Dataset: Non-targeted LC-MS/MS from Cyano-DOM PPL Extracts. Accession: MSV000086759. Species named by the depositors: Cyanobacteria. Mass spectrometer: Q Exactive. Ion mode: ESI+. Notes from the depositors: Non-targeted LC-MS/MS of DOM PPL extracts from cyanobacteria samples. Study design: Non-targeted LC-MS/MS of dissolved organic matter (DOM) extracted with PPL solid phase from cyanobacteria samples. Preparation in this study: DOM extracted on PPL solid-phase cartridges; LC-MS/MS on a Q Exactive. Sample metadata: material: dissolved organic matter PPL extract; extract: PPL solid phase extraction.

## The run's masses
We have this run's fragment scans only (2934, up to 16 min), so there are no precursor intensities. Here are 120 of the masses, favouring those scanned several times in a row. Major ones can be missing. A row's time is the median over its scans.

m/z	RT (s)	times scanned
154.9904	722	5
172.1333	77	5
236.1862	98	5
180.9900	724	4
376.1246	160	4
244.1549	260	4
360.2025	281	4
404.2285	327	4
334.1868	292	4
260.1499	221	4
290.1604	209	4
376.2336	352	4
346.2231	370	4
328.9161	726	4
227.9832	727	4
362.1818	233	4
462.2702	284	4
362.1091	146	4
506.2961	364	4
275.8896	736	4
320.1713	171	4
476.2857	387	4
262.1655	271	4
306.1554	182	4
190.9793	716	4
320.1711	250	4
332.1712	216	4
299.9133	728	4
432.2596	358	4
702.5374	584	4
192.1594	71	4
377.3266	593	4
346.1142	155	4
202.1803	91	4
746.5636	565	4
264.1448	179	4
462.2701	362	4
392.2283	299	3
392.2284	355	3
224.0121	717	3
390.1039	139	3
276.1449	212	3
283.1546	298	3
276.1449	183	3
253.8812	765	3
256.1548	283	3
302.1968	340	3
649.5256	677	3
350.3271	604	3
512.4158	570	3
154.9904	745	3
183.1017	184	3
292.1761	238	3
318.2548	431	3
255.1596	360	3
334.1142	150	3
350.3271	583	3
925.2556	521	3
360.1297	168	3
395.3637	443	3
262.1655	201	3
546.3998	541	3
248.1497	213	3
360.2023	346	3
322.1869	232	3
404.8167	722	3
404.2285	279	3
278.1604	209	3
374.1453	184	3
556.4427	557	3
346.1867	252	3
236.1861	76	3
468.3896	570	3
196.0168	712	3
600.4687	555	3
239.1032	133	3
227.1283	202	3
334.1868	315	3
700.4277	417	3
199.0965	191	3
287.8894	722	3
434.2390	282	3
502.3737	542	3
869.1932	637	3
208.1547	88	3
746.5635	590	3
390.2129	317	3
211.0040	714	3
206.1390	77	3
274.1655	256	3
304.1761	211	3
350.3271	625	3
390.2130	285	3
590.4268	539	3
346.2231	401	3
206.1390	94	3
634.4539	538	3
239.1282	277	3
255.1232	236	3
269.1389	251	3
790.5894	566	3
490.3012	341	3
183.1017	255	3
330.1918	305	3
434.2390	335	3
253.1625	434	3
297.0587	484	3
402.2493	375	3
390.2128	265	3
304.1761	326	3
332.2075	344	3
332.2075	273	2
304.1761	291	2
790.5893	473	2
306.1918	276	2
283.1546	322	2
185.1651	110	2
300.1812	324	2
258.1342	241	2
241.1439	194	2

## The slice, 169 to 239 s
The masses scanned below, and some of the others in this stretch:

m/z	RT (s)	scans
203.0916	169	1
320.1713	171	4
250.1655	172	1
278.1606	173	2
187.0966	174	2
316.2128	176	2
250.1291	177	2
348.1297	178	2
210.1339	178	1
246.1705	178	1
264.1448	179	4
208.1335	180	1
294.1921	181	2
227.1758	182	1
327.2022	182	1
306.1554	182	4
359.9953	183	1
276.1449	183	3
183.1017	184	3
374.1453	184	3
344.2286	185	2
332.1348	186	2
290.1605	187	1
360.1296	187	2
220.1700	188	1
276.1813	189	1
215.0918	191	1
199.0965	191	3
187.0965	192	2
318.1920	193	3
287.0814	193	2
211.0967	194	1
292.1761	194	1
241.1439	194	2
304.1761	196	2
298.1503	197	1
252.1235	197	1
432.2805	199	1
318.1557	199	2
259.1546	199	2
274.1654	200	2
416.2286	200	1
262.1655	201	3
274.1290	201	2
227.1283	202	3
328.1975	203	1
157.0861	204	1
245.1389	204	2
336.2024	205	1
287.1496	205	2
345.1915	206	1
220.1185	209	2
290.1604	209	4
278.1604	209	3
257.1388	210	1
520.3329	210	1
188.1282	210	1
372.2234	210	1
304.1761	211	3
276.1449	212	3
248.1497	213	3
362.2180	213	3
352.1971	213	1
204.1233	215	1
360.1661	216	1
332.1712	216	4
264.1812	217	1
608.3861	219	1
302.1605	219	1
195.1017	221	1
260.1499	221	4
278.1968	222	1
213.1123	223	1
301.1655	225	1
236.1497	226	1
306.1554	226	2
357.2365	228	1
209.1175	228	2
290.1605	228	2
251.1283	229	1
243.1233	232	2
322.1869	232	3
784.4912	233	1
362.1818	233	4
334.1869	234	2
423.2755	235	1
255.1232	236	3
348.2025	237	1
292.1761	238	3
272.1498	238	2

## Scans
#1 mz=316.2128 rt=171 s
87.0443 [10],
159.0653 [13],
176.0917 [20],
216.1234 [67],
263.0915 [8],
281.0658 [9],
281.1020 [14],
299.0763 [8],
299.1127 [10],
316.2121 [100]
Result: Ion C16H30NO5+, likely [M+H]+ of C16H29NO5; structure open.
Possible structures for C16H29NO5 [M+H]+ (probability):
  COC(=O)CCC(=O)OCCN1C(C)(C)CC(O)CC1(C)C (0.20)
  C=C(CC(=O)OC)OOCCN1C(C)(C)CC(O)CC1(C)C (0.15)
  COC(=O)CCC(=O)OCCN1C(C)(C)CCC(O)C1(C)C (0.04)
  not listed (0.61)
Peak formulas, by exact mass:
  87.0443: C4H7O2+
  159.0653: C7H11O4+
  176.0917: C7H14NO4+
  216.1234: C10H18NO4+
  316.2121: precursor

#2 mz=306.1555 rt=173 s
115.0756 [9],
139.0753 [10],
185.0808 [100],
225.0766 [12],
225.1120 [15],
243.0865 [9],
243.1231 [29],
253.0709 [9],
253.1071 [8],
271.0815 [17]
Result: Ion C13H24NO7+, likely [M+NH4]+ of C13H20O7; structure open.
Peak formulas, by exact mass:
  115.0756: C6H11O2+
  139.0753: C8H11O2+
  185.0808: C9H13O4+
  225.0766: C11H13O5+
  225.1120: C12H17O4+
  243.0865: C11H15O6+
  243.1231: C12H19O5+ loss of CH5NO2
  253.1071: C13H17O5+ loss of 2 H2O + NH3

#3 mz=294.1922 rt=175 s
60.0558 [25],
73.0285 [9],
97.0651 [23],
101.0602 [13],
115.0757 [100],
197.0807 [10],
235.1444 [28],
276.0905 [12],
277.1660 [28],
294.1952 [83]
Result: Precursor loses NH3 to 277.1660. Fragments with one fitting formula: 73.0285 C3H5O2+. Candidate ion formulas, none certain: C13H28NO6+ 0.35.

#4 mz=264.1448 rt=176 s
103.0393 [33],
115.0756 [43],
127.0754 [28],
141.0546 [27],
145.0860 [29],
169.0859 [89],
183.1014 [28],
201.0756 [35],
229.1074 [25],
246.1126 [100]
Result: Ion C11H22NO6+, likely [M+NH4]+ of C11H18O6; structure open.
Peak formulas, by exact mass:
  103.0393: C4H7O3+
  115.0756: C6H11O2+
  127.0754: C7H11O2+
  141.0546: C7H9O3+
  145.0860: C7H13O3+
  169.0859: C9H13O3+
  183.1014: C10H15O3+
  201.0756: C9H13O5+
  229.1074: C11H17O5+ loss of H2O + NH3

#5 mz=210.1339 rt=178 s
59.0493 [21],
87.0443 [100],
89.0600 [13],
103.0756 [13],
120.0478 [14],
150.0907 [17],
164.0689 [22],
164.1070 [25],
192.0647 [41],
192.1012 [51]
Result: Best ion formula, uncertain: C8H20NO5+.

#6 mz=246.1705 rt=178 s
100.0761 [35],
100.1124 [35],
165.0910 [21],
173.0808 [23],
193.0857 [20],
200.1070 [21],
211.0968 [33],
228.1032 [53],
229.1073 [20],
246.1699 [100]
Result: Best ion formula, uncertain: C12H24NO4+.
Peak formulas, by exact mass:
  100.0761: C5H10NO+
  100.1124: C6H14N+
  165.0910: C10H13O2+
  173.0808: C8H13O4+ loss of C4H11N
  246.1699: precursor

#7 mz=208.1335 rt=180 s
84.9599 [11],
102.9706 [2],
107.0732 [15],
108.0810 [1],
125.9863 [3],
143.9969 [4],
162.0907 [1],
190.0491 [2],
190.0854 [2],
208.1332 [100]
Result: Best ion formula, uncertain: C12H18NO2+.

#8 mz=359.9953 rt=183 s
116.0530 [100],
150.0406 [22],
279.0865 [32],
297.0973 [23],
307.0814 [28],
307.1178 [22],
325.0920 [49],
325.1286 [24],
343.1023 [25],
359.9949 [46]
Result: No annotation.

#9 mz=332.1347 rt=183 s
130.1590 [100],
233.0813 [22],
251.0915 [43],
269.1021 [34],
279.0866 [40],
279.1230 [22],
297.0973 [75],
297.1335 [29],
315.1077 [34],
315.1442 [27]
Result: Ion C14H22NO8+, likely [M+NH4]+ of C14H18O8; structure open.
Peak formulas, by exact mass:
  233.0813: C13H13O4+
  251.0915: C13H15O5+
  269.1021: C13H17O6+ loss of CH5NO2
  279.0866: C14H15O6+ loss of 2 H2O + NH3
  297.0973: C14H17O7+ loss of H2O + NH3
  315.1077: C14H19O8+ loss of NH3

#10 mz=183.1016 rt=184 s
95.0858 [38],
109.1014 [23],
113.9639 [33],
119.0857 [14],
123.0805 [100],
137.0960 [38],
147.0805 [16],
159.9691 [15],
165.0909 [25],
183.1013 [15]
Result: Ion C10H15O3+, likely [M+H]+ of C10H14O3; structure open.
Peak formulas, by exact mass:
  95.0858: C7H11+ loss of C3H4O3
  109.1014: C8H13+ loss of C2H2O3
  119.0857: C9H11+ loss of CH2O2 + H2O
  137.0960: C9H13O+ loss of CH2O2
  147.0805: C10H11O+ loss of 2 H2O
  165.0909: C10H13O2+ loss of H2O
  183.1013: precursor

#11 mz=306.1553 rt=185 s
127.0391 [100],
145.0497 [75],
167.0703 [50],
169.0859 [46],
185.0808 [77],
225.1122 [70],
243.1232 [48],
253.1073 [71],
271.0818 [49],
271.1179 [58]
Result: Ion C13H24NO7+, likely [M+NH4]+ of C13H20O7; structure open.
Peak formulas, by exact mass:
  127.0391: C6H7O3+
  145.0497: C6H9O4+
  167.0703: C9H11O3+
  169.0859: C9H13O3+
  185.0808: C9H13O4+
  225.1122: C12H17O4+
  243.1232: C12H19O5+ loss of CH5NO2
  253.1073: C13H17O5+ loss of 2 H2O + NH3
  271.1179: C13H19O6+ loss of H2O + NH3

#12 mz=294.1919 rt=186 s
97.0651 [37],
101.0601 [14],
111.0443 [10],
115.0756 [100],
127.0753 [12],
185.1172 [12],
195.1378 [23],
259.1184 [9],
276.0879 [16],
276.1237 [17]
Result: Ion C13H28NO6+, likely [M+NH4]+ of C13H24O6; structure open.
Peak formulas, by exact mass:
  97.0651: C6H9O+
  101.0601: C5H9O2+
  111.0443: C6H7O2+
  115.0756: C6H11O2+
  127.0753: C7H11O2+
  185.1172: C10H17O3+
  195.1378: C12H19O2+

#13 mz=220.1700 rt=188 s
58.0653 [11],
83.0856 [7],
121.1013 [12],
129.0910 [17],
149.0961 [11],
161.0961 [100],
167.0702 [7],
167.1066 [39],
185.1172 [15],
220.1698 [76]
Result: Best ion formula, uncertain: C14H22NO+.
Peak formulas, by exact mass:
  58.0653: C3H8N+
  83.0856: C6H11+
  121.1013: C9H13+ loss of C5H9NO
  149.0961: C10H13O+ loss of C4H9N
  161.0961: C11H13O+ loss of C3H9N
  220.1698: precursor

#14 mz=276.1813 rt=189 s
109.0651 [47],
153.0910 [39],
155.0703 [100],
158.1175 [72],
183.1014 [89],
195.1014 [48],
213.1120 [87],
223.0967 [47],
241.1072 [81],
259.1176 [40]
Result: Best ion formula, uncertain: C13H26NO5+.
Peak formulas, by exact mass:
  109.0651: C7H9O+
  158.1175: C8H16NO2+
  183.1014: C10H15O3+
  195.1014: C11H15O3+
  213.1120: C11H17O4+

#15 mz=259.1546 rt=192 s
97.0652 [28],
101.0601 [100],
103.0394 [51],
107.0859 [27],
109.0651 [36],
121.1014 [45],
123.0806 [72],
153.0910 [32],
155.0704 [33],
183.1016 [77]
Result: Best ion formula, uncertain: C13H23O5+.
Peak formulas, by exact mass:
  97.0652: C6H9O+
  101.0601: C5H9O2+
  103.0394: C4H7O3+
  107.0859: C8H11+
  109.0651: C7H9O+
  121.1014: C9H13+
  153.0910: C9H13O2+
  155.0704: C8H11O3+
  183.1016: C10H15O3+ loss of C3H8O2

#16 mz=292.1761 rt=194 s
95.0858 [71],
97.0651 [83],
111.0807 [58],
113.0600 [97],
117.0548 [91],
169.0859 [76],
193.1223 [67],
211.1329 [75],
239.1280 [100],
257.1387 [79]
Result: Best ion formula, uncertain: C13H26NO6+.
Peak formulas, by exact mass:
  95.0858: C7H11+
  97.0651: C6H9O+
  111.0807: C7H11O+
  113.0600: C6H9O2+
  117.0548: C5H9O3+
  193.1223: C12H17O2+
  211.1329: C12H19O3+
  239.1280: C13H19O4+ loss of 2 H2O + NH3
  257.1387: C13H21O5+ loss of H2O + NH3

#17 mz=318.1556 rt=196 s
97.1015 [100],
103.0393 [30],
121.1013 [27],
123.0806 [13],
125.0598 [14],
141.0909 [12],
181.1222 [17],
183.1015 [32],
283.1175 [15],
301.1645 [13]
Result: Ion C14H24NO7+, likely [M+NH4]+ of C14H20O7; structure open.
Peak formulas, by exact mass:
  97.1015: C7H13+
  103.0393: C4H7O3+
  121.1013: C9H13+
  125.0598: C7H9O2+
  141.0909: C8H13O2+
  181.1222: C11H17O2+
  183.1015: C10H15O3+
  283.1175: C14H19O6+ loss of H2O + NH3

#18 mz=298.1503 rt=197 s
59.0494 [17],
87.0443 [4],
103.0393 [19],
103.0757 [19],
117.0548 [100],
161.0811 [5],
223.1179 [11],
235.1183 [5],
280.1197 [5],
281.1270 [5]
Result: [M+NH4]+ of C11H20O8; best candidate, uncertain: COC(=O)COCCOCCOCCOCC(=O)O.
Possible structures for C11H20O8 [M+NH4]+ (probability):
  COC(=O)COCCOCCOCCOCC(=O)O (0.55)
  not listed (0.45)
Peak formulas, by exact mass:
  59.0494: C3H7O+
  87.0443: C4H7O2+
  103.0393: C4H7O3+
  103.0757: C5H11O2+
  117.0548: C5H9O3+
  161.0811: C7H13O4+
  223.1179: C9H19O6+ loss of C2H5NO2
  235.1183: C10H19O6+ loss of CH5NO2

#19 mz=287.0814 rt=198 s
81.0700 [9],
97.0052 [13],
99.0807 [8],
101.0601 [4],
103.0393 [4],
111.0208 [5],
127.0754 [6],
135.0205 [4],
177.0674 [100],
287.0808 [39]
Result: Likely CCC1(COP(C)(=O)OC)COP(C)(=O)OC1 (C9H20O6P2, [M+H]+). Likely class: Organooxygen compounds.
Possible structures for C9H20O6P2 [M+H]+ (probability):
  CCC1(COP(C)(=O)OC)COP(C)(=O)OC1 (0.75)
  not listed (0.25)
Peak formulas, by exact mass:
  81.0700: C6H9+
  97.0052: CH6O3P+
  99.0807: C6H11O+
  101.0601: C5H9O2+
  111.0208: C2H8O3P+
  127.0754: C7H11O2+
  135.0205: C4H8O3P+
  177.0674: C7H14O3P+
  287.0808: precursor

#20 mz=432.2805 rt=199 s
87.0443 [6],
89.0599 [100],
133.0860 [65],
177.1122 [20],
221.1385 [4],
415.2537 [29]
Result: Likely Nonaethylene glycol, OCCOCCOCCOCCOCCOCCOCCOCCOCCO (C18H38O10, [M+NH4]+).
Possible structures for C18H38O10 [M+NH4]+ (probability):
  Nonaethylene glycol, OCCOCCOCCOCCOCCOCCOCCOCCOCCO (0.88)
  not listed (0.12)
Peak formulas, by exact mass:
  87.0443: C4H7O2+
  89.0599: C4H9O2+
  133.0860: C6H13O3+
  177.1122: C8H17O4+
  415.2537: C18H39O10+ loss of NH3

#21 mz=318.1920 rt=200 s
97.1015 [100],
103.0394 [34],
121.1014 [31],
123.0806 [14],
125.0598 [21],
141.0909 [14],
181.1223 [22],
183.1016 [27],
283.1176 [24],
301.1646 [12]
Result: Ion C15H28NO6+, likely [M+NH4]+ of C15H24O6; structure open.
Peak formulas, by exact mass:
  97.1015: C7H13+
  103.0394: C4H7O3+
  121.1014: C9H13+
  125.0598: C7H9O2+
  141.0909: C8H13O2+
  181.1223: C11H17O2+
  183.1016: C10H15O3+
  301.1646: C15H25O6+ loss of NH3

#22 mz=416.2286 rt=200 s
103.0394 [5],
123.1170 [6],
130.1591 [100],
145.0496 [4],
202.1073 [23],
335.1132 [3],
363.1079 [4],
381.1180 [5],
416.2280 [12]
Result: Fragments with one fitting formula: 130.1591 C8H20N+, 123.1170 C9H15+. Candidate ion formulas, none certain: C20H34NO8+ 0.30.

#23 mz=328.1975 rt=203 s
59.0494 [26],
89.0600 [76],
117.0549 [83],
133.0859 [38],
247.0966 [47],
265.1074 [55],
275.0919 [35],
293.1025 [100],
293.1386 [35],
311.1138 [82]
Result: Ion C13H30NO8+, likely [M+NH4]+ of C13H26O8; structure open. Much of the strong signal is not assigned to this ion.

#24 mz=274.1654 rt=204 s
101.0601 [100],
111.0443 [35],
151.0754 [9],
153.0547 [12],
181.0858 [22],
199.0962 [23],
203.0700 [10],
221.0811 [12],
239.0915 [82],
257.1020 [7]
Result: Best ion formula, uncertain: C13H24NO5+.
Peak formulas, by exact mass:
  101.0601: C5H9O2+
  111.0443: C6H7O2+
  181.0858: C10H13O3+
  199.0962: C10H15O4+ loss of C3H9NO

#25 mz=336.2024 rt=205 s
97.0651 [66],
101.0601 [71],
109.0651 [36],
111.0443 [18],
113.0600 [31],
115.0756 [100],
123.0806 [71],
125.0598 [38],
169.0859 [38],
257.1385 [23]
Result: Ion C15H30NO7+, likely [M+NH4]+ of C15H26O7; structure open. A better scan would help confirm this.
Peak formulas, by exact mass:
  97.0651: C6H9O+
  101.0601: C5H9O2+
  109.0651: C7H9O+
  111.0443: C6H7O2+
  113.0600: C6H9O2+
  115.0756: C6H11O2+
  125.0598: C7H9O2+
  169.0859: C9H13O3+
  257.1385: C13H21O5+

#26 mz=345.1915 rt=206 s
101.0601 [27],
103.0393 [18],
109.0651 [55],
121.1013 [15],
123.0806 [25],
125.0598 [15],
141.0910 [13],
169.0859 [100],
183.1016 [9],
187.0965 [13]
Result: Ion C17H29O7+, likely [M+H]+ of C17H28O7; structure open.
Peak formulas, by exact mass:
  101.0601: C5H9O2+
  103.0393: C4H7O3+
  109.0651: C7H9O+
  121.1013: C9H13+
  125.0598: C7H9O2+
  141.0910: C8H13O2+
  169.0859: C9H13O3+
  183.1016: C10H15O3+
  187.0965: C9H15O4+

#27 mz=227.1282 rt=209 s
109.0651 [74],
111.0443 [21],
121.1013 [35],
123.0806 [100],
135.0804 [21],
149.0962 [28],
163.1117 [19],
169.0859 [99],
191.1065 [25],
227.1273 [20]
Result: Composition C12H19O4+; not identified further.
Peak formulas, by exact mass:
  109.0651: C7H9O+
  111.0443: C6H7O2+
  121.1013: C9H13+
  135.0804: C9H11O+ loss of C3H8O3
  149.0962: C10H13O+ loss of C2H6O3
  163.1117: C11H15O+ loss of CH2O2 + H2O
  169.0859: C9H13O3+ loss of C3H6O
  191.1065: C12H15O2+ loss of 2 H2O
  227.1273: precursor

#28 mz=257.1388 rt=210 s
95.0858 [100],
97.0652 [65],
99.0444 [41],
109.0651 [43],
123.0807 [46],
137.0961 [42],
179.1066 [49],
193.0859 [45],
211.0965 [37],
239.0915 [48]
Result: Composition C13H21O5+; not identified further.
Peak formulas, by exact mass:
  95.0858: C7H11+
  97.0652: C6H9O+
  99.0444: C5H7O2+
  109.0651: C7H9O+
  137.0961: C9H13O+
  179.1066: C11H15O2+ loss of C2H6O3
  193.0859: C11H13O3+
  211.0965: C11H15O4+ loss of C2H6O

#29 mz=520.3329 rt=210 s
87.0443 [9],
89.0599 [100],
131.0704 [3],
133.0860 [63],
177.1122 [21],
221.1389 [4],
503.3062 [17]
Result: Level 2: undecaethylene glycol | C22H46O12 | [M+NH4]+ | OCCOCCOCCOCCOCCOCCOCCOCCOCCOCCOCCO.
Peak formulas, by exact mass:
  87.0443: C4H7O2+
  89.0599: C4H9O2+
  131.0704: C6H11O3+
  133.0860: C6H13O3+
  177.1122: C8H17O4+
  221.1389: C10H21O5+
  503.3062: C22H47O12+ loss of NH3

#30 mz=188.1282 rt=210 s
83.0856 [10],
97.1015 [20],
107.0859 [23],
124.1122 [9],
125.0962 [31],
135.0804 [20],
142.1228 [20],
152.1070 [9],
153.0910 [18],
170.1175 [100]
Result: [M+H]+ of C9H17NO3; best candidate, uncertain: 9-amino-9-oxononanoic acid, NC(=O)CCCCCCCC(=O)O.
Possible structures for C9H17NO3 [M+H]+ (probability):
  9-amino-9-oxononanoic acid, NC(=O)CCCCCCCC(=O)O (0.53)
  8-amino-7-oxononanoic acid, CC(N)C(=O)CCCCCC(=O)O (0.07)
  8-amino-2-methyl-8-oxooctanoic acid, CC(CCCCCC(N)=O)C(=O)O (0.05)
  not listed (0.35)
Peak formulas, by exact mass:
  83.0856: C6H11+
  97.1015: C7H13+ loss of C2H5NO3
  107.0859: C8H11+
  124.1122: C8H14N+ loss of CH2O2 + H2O
  125.0962: C8H13O+ loss of CH5NO2
  135.0804: C9H11O+ loss of 2 H2O + NH3
  142.1228: C8H16NO+ loss of CH2O2
  152.1070: C9H14NO+ loss of 2 H2O
  153.0910: C9H13O2+ loss of H2O + NH3
  170.1175: C9H16NO2+ loss of H2O

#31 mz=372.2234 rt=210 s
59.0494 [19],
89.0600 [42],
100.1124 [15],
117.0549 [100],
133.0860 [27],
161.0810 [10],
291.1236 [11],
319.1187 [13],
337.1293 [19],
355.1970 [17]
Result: Tentatively COC(=O)COCCOCCOCCOCCOCCOCCO or a related isomer (C15H30O9, [M+NH4]+).
Possible structures for C15H30O9 [M+NH4]+ (probability):
  COC(=O)COCCOCCOCCOCCOCCOCCO (0.17)
  O=C(O)CCOCCOCCOCCOCCOCCOCCO (0.04)
  not listed (0.79)
Peak formulas, by exact mass:
  59.0494: C3H7O+
  89.0600: C4H9O2+
  117.0549: C5H9O3+
  133.0860: C6H13O3+
  161.0810: C7H13O4+
  355.1970: C15H31O9+ loss of NH3

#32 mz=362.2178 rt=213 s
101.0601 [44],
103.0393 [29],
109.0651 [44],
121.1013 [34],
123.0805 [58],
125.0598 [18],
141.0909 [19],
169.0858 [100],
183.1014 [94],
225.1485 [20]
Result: Ion C17H32NO7+, likely [M+NH4]+ of C17H28O7; structure open.
Peak formulas, by exact mass:
  101.0601: C5H9O2+
  103.0393: C4H7O3+
  109.0651: C7H9O+
  121.1013: C9H13+
  125.0598: C7H9O2+
  141.0909: C8H13O2+
  169.0858: C9H13O3+
  183.1014: C10H15O3+
  225.1485: C13H21O3+

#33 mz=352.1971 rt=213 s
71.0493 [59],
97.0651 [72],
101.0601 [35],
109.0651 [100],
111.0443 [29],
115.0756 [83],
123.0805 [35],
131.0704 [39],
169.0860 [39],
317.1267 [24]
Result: Best ion formula, uncertain: C15H30NO8+. This ion alone may not settle the call.
Peak formulas, by exact mass:
  71.0493: C4H7O+
  97.0651: C6H9O+
  101.0601: C5H9O2+
  109.0651: C7H9O+
  111.0443: C6H7O2+
  115.0756: C6H11O2+
  131.0704: C6H11O3+
  169.0860: C9H13O3+

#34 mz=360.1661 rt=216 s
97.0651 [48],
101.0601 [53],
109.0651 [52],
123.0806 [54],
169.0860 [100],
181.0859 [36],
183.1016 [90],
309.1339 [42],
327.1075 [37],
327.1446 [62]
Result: Best ion formula, uncertain: C16H26NO8+.
Peak formulas, by exact mass:
  97.0651: C6H9O+
  101.0601: C5H9O2+
  109.0651: C7H9O+
  169.0860: C9H13O3+
  181.0859: C10H13O3+
  183.1016: C10H15O3+

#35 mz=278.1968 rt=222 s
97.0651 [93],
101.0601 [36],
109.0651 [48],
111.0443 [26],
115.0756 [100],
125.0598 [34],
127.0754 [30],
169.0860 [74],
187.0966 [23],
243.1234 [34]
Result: Ion C13H28NO5+, likely [M+NH4]+ of C13H24O5; structure open.
Peak formulas, by exact mass:
  97.0651: C6H9O+
  101.0601: C5H9O2+
  109.0651: C7H9O+
  111.0443: C6H7O2+
  115.0756: C6H11O2+
  125.0598: C7H9O2+
  127.0754: C7H11O2+

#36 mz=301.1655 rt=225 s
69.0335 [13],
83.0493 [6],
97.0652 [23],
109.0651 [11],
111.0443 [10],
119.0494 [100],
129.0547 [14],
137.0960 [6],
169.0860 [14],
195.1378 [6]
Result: Composition C15H25O6+; not identified further. A better scan would help confirm this.
Peak formulas, by exact mass:
  69.0335: C4H5O+
  83.0493: C5H7O+
  97.0652: C6H9O+
  109.0651: C7H9O+
  111.0443: C6H7O2+
  119.0494: C8H7O+
  129.0547: C6H9O3+
  137.0960: C9H13O+
  169.0860: C9H13O3+
  195.1378: C12H19O2+

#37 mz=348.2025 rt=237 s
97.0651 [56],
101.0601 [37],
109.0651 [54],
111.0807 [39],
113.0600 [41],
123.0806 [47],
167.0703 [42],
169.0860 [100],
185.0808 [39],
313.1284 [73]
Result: Ion C16H30NO7+, likely [M+NH4]+ of C16H26O7; structure open. A better scan would help confirm this.
Peak formulas, by exact mass:
  97.0651: C6H9O+
  101.0601: C5H9O2+
  109.0651: C7H9O+
  111.0807: C7H11O+
  113.0600: C6H9O2+
  167.0703: C9H11O3+
  169.0860: C9H13O3+
  185.0808: C9H13O4+

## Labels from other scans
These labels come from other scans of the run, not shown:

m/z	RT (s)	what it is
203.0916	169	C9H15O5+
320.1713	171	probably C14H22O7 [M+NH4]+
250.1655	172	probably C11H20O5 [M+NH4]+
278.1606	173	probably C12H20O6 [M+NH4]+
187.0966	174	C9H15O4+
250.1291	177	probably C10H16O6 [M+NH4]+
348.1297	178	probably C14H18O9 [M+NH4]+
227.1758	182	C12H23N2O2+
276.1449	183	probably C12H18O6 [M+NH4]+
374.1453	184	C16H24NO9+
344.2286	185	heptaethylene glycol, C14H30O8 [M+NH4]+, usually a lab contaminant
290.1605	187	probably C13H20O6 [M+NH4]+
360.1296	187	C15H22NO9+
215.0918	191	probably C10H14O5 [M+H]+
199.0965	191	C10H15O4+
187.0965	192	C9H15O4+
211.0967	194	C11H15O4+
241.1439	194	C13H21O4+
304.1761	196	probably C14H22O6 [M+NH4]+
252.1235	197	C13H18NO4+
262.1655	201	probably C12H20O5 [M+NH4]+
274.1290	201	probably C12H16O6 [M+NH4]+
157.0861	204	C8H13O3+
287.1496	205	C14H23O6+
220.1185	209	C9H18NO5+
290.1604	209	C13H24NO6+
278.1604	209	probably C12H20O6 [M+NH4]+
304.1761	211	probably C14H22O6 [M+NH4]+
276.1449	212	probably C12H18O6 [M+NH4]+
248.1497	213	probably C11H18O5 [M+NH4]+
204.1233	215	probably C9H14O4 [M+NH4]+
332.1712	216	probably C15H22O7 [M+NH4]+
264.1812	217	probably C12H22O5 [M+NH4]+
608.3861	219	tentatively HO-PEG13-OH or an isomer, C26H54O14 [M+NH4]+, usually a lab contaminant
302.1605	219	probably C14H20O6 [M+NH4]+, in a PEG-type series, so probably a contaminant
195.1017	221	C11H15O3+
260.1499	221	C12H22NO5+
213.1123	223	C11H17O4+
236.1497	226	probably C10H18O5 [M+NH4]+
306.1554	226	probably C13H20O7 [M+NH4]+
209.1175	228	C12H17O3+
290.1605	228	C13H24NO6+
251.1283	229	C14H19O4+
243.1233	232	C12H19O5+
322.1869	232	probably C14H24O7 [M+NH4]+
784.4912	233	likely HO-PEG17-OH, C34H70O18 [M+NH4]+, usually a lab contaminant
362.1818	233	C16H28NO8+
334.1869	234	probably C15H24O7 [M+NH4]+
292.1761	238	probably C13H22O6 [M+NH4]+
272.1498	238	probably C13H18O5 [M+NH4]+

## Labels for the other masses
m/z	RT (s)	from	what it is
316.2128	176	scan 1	probably C16H29NO5 [M+H]+
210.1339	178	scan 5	tentatively C8H20NO5+
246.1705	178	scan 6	tentatively C12H24NO4+
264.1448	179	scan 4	probably C11H18O6 [M+NH4]+
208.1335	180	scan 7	tentatively C12H18NO2+
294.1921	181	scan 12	probably C13H24O6 [M+NH4]+
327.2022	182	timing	probably [M+H]+ of the molecule that gives 344.2286 (heptaethylene glycol), usually a lab contaminant
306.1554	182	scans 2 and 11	probably C13H20O7 [M+NH4]+
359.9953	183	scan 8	unassigned
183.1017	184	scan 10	probably C10H14O3 [M+H]+
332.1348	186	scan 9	probably C14H18O8 [M+NH4]+
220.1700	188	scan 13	tentatively C14H22NO+
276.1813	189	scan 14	tentatively C13H26NO5+
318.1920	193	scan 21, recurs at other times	probably C15H24O6 [M+NH4]+ (perhaps background, or a peak's tail)
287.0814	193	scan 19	likely CCC1(COP(C)(=O)OC)COP(C)(=O)OC1, C9H20O6P2 [M+H]+, usually a lab contaminant
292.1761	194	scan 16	tentatively C13H26NO6+
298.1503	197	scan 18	tentatively COC(=O)COCCOCCOCCOCC(=O)O, C11H20O8 [M+NH4]+, usually a lab contaminant
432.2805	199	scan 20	likely Nonaethylene glycol, C18H38O10 [M+NH4]+, usually a lab contaminant
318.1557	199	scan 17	probably C14H20O7 [M+NH4]+
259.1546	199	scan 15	tentatively C13H23O5+
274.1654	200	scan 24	tentatively C13H24NO5+
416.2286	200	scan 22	unassigned
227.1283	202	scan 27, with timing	probably [M+H-H2O]+ of the molecule that gives 262.1655 (C12H20O5)
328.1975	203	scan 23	probably C13H26O8 [M+NH4]+ (the spectrum may be mixed)
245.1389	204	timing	probably [M+H]+ of the molecule that gives 262.1655 (C12H20O5)
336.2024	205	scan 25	probably C15H26O7 [M+NH4]+
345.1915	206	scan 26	probably C17H28O7 [M+H]+
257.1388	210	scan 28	C13H21O5+
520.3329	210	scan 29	putatively undecaethylene glycol, C22H46O12 [M+NH4]+, usually a lab contaminant
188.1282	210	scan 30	tentatively 9-amino-9-oxononanoic acid, C9H17NO3 [M+H]+
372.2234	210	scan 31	tentatively COC(=O)COCCOCCOCCOCCOCCOCCO or an isomer, C15H30O9 [M+NH4]+, usually a lab contaminant
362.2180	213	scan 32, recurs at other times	probably C17H28O7 [M+NH4]+ (perhaps background, or a peak's tail)
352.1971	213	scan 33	tentatively C15H30NO8+
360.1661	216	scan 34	tentatively C16H26NO8+
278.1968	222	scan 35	probably C13H24O5 [M+NH4]+
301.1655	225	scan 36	probably C15H25O6+
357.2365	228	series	probably an ethoxylated polymer, one of a series with steps of C2H4O
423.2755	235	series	probably an ethoxylated polymer, one of a series with steps of C2H4O
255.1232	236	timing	probably [M+H]+ of the molecule that gives 272.1498 (C13H18O5)
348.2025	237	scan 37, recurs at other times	probably C16H26O7 [M+NH4]+ (perhaps background, or a peak's tail)

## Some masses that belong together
- At 185 s, 2 masses probably come from one molecule, heptaethylene glycol (C14H30O8), usually a lab contaminant: 344.2286 [M+NH4]+ and 327.2022 [M+H]+.
- At 201 s, 3 masses probably come from one molecule, C12H20O5: 262.1655 [M+NH4]+, 245.1389 [M+H]+ and 227.1283 [M+H-H2O]+.
- At 238 s, 2 masses probably come from one molecule, C13H18O5: 272.1498 [M+NH4]+ and 255.1232 [M+H]+.